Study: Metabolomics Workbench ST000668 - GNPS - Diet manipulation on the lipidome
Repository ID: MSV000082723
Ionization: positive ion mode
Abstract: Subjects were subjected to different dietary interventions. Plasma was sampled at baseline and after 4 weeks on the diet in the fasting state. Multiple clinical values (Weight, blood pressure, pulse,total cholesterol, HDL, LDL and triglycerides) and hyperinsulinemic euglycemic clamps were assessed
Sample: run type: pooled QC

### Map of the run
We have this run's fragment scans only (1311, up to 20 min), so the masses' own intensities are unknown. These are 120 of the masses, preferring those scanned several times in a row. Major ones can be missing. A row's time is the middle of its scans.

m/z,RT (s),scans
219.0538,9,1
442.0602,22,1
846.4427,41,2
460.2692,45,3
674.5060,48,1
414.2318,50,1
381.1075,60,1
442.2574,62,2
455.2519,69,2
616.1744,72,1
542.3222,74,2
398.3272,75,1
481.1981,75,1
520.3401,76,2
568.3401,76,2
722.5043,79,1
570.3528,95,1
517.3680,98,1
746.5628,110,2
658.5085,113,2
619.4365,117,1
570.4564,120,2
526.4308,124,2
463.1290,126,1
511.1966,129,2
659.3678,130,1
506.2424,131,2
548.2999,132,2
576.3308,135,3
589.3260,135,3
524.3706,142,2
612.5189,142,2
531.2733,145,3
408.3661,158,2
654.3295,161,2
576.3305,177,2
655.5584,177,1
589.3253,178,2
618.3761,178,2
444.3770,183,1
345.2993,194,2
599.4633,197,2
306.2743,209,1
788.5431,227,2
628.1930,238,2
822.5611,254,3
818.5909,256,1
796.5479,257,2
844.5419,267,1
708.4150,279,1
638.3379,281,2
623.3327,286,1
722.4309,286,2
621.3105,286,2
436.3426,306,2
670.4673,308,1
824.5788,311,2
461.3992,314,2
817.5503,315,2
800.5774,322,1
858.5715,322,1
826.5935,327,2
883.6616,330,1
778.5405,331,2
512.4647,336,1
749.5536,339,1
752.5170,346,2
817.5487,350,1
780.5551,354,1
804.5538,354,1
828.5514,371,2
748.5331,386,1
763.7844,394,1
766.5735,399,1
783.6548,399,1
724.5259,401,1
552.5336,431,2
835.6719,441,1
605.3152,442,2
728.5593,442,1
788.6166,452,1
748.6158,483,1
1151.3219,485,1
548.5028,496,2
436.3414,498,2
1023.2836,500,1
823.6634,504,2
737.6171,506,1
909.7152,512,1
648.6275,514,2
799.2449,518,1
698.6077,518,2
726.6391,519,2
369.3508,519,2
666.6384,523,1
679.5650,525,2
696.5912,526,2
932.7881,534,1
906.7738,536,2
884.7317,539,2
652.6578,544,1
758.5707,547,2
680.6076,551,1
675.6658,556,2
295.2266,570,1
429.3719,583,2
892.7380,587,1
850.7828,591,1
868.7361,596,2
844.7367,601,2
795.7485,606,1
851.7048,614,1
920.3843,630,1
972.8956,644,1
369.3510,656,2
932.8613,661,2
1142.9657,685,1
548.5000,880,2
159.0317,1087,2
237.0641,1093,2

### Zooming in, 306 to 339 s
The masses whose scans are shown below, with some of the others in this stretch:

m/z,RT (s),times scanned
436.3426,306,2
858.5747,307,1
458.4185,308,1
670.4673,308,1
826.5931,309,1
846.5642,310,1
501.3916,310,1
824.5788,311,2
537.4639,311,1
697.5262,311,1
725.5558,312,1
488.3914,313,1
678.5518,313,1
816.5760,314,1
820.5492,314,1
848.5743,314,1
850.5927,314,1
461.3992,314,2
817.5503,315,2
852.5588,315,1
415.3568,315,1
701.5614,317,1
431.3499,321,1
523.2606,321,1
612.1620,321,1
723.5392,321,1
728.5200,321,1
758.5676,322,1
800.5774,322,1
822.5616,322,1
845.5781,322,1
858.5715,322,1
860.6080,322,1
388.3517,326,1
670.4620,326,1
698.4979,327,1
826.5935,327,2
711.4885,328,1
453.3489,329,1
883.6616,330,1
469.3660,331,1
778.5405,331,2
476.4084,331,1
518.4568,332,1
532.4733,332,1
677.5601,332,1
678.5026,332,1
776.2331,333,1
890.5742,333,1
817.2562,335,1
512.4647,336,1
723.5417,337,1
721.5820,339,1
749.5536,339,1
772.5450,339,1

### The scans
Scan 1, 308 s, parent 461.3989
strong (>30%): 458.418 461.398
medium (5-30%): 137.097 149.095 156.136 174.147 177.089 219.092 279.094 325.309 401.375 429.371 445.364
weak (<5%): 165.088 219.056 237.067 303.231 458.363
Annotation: Ion formula probably C30H53O3+. A better scan would help confirm this. Much of the strong signal is not assigned to this ion.

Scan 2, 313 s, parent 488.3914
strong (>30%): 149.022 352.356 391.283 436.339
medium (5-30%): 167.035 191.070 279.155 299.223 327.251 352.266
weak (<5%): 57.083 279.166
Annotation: Ion formula probably C27H54NO6+. A better scan would help confirm this. Estimated probability 0.82.
Annotated peaks: m/z 149.022 C8H5O3+; m/z 191.070 C11H11O3+; m/z 327.251 C19H35O4+; m/z 352.356 C23H46NO+; m/z 436.339 C26H46NO4+

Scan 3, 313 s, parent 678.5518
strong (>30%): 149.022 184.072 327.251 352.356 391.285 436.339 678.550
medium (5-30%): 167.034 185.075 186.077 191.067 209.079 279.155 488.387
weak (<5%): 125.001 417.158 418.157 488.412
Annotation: Formula candidates: C36H77N3O6P+, score 0.11.

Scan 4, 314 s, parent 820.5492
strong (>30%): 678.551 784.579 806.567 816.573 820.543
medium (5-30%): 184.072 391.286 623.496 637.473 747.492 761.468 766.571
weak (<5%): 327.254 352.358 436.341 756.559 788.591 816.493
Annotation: Ion formula probably C46H79NO9P+. Much of the strong signal is not assigned to this ion.

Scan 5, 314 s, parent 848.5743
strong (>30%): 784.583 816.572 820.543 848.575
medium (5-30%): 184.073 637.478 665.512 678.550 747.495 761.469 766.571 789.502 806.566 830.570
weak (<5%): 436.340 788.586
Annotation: Precursor loses C2H4 to 820.543, C2H2O to 806.566, C3H9N to 789.502.

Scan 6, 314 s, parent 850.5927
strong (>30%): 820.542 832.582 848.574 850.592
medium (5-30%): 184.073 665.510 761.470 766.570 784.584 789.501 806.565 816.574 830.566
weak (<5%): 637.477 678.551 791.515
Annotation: Ion formula probably C48H85NO9P+. A better scan would help confirm this. Estimated probability 0.69.
Annotated peaks: m/z 184.073 C5H15NO4P+; m/z 766.570 C44H81NO7P+ loss of C4H4O2; m/z 784.584 C44H83NO8P+ loss of C4H2O; m/z 791.515 C45H76O9P+ loss of C3H9N; m/z 806.565 C46H81NO8P+ loss of C2H4O; m/z 820.542 C46H79NO9P+ loss of C2H6; m/z 832.582 C48H83NO8P+ loss of H2O; m/z 850.592 precursor

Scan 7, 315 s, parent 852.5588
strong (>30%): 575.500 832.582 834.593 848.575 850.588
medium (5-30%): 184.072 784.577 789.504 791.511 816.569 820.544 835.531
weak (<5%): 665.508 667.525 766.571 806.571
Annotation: Ion formula probably C43H83NO13P+. Much of the strong signal is not assigned to this ion.

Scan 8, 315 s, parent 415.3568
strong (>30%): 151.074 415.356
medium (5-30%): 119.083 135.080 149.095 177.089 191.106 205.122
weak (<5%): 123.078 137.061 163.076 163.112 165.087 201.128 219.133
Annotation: Ion formula C28H47O2+; adduct and structure open. Estimated probability 0.99.
Annotated peaks: m/z 135.080 C9H11O+; m/z 149.095 C10H13O+; m/z 151.074 C9H11O2+; m/z 163.112 C11H15O+; m/z 177.089 C11H13O2+; m/z 191.106 C12H15O2+; m/z 205.122 C13H17O2+; m/z 415.356 precursor
Chance of each structure for C28H46O2 [M+H]+: CC(C)=CCCC(C)CCCC(C)CCCC1(C)CCc2cc(O)c(C)c(C)c2O1, p=0.08; CC(C)=CCCC(C)CCCC(C)CCCC1(C)CCc2c(C)c(O)cc(C)c2O1, p=0.07; not listed, p=0.85

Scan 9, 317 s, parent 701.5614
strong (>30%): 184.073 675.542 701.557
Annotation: Lipid: SM 34:2;O2 (C39H77N2O6P, [M+H]+).
Annotated peaks: m/z 184.073 C5H15NO4P+; m/z 675.542 C37H76N2O6P+ loss of C2H2; m/z 701.557 precursor

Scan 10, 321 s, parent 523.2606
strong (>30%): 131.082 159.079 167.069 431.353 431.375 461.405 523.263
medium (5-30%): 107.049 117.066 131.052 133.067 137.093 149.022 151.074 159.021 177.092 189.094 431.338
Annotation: No annotation.

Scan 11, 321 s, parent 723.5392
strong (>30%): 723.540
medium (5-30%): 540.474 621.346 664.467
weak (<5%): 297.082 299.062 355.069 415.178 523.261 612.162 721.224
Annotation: Appears at about the same time as scan 9, and together they fit one molecule, C39H77N2O6P, as [M+H]+ there and [M+Na]+ here. The ion is then C39H77N2NaO6P+.
Annotated peaks: m/z 664.467 C36H68NNaO6P+ loss of C3H9N; m/z 723.540 precursor

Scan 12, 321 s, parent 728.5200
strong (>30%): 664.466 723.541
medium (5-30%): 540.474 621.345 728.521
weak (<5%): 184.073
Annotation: Ion formula probably C40H75NO8P+. A better scan would help confirm this. Much of the strong signal is not assigned to this ion.

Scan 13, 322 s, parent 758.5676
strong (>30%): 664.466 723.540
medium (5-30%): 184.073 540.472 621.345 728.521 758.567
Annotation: Ion formula probably C42H81NO8P+. A better scan would help confirm this.

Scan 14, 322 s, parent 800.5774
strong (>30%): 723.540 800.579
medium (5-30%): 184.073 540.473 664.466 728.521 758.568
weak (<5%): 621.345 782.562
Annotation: Precursor loses H2O to 782.562, C2H2O to 758.568.

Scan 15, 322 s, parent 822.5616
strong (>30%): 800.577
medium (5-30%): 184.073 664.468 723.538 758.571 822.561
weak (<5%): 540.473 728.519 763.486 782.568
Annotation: Ion formula probably C46H81NO9P+. Much of the strong signal is not assigned to this ion.

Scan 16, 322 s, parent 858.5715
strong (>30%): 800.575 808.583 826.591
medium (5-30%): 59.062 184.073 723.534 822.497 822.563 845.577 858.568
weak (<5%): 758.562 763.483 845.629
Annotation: Ion formula probably C50H76N5O7+. This ion alone may not settle the call.

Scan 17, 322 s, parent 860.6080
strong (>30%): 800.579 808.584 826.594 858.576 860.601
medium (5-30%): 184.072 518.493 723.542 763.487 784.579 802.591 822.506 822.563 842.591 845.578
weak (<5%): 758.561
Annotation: Ion formula probably C46H86NO13+. Much of the strong signal is not assigned to this ion.

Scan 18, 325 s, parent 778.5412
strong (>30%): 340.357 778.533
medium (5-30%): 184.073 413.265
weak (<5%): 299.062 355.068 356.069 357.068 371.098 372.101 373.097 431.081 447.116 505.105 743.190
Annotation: Level 3: PC 36:6 | C44H76NO8P | [M+H]+.
Annotated peaks: m/z 184.073 C5H15NO4P+; m/z 340.357 C22H46NO+; m/z 778.533 precursor

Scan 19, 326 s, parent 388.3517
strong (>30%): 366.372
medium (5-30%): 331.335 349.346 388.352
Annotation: Ion formula probably C24H47NNaO+. This ion alone may not settle the call. Much of the strong signal is not assigned to this ion.

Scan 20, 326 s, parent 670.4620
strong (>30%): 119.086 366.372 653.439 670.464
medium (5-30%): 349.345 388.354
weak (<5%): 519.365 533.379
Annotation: Ion formula probably C40H64NO7+. A better scan would help confirm this. Estimated probability 0.76.
Annotated peaks: m/z 119.086 C9H11+; m/z 349.345 C24H45O+; m/z 366.372 C24H48NO+; m/z 519.365 C31H51O6+; m/z 653.439 C40H61O7+ loss of NH3; m/z 670.464 precursor

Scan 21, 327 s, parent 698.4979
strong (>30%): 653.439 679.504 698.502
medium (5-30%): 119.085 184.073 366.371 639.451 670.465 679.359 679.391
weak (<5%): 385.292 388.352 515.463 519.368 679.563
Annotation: Precursor loses C2H4 to 670.465, C2H7N to 653.439. Fragments with one fitting formula: 119.085 C9H11+.

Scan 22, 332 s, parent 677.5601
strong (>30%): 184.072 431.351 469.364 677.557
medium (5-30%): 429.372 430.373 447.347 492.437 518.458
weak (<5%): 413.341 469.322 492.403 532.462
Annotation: Level 3: SM 32:0;O2 | C37H77N2O6P | [M+H]+.
Annotated peaks: m/z 184.072 C5H15NO4P+; m/z 469.364 C24H54O6P+; m/z 677.557 precursor

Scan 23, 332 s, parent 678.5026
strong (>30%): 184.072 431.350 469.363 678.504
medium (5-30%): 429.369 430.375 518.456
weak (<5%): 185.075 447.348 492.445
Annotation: Lipid: PC 28:0 (C36H72NO8P, [M+H]+).
Annotated peaks: m/z 184.072 C5H15NO4P+; m/z 469.363 C24H54O6P+; m/z 518.456 C33H60NO3+; m/z 678.504 precursor

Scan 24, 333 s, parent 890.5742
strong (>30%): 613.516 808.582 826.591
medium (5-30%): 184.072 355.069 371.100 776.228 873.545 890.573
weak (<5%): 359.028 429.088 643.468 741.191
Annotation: Ion formula probably C46H85NO13P+. A better scan would help confirm this.

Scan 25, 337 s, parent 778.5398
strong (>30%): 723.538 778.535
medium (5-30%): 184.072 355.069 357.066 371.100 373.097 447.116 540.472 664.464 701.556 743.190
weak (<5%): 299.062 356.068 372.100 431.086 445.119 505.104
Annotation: Ion formula probably C44H77NO8P+. A better scan would help confirm this.

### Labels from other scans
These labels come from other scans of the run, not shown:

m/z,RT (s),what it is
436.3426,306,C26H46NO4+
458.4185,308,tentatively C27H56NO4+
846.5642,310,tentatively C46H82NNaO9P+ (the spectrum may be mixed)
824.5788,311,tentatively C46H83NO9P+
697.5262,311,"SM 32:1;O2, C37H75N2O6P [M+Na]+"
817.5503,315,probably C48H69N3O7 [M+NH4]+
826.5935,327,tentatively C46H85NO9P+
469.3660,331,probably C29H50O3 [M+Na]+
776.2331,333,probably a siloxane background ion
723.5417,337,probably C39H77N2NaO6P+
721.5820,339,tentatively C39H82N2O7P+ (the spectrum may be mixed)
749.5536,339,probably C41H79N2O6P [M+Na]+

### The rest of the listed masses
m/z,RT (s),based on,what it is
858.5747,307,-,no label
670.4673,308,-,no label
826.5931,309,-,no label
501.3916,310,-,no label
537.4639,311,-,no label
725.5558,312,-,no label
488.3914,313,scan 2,tentatively C27H54NO6+
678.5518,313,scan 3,no label
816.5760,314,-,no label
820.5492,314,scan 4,tentatively C46H79NO9P+ (the spectrum may be mixed)
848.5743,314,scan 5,no label
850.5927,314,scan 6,tentatively C48H85NO9P+
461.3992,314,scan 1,tentatively C30H53O3+ (the spectrum may be mixed)
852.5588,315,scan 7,tentatively C43H83NO13P+ (the spectrum may be mixed)
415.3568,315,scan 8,C28H47O2+
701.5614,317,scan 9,"SM 34:2;O2, C39H77N2O6P [M+H]+"
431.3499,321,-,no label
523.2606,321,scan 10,no label
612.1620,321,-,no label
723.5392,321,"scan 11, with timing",probably [M+Na]+ of the molecule that gives 701.5614 (SM 34:2;O2)
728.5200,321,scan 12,tentatively C40H75NO8P+ (the spectrum may be mixed)
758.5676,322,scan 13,tentatively C42H81NO8P+
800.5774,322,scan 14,no label
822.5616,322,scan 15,tentatively C46H81NO9P+ (the spectrum may be mixed)
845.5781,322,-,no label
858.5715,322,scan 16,tentatively C50H76N5O7+
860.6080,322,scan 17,tentatively C46H86NO13+ (the spectrum may be mixed)
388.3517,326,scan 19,tentatively C24H47NNaO+ (the spectrum may be mixed)
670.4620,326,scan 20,tentatively C40H64NO7+
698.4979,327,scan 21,no label
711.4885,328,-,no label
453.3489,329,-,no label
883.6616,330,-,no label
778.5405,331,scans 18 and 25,"PC 36:6, C44H76NO8P [M+H]+"
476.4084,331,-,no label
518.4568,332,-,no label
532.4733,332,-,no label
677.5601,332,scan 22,"SM 32:0;O2, C37H77N2O6P [M+H]+"
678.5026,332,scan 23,"PC 28:0, C36H72NO8P [M+H]+"
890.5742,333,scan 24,tentatively C46H85NO13P+
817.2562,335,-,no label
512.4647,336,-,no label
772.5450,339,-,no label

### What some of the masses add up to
- At 317 s, 2 masses probably come from one molecule, SM 34:2;O2 (C39H77N2O6P): 701.5614 [M+H]+ and 723.5392 [M+Na]+.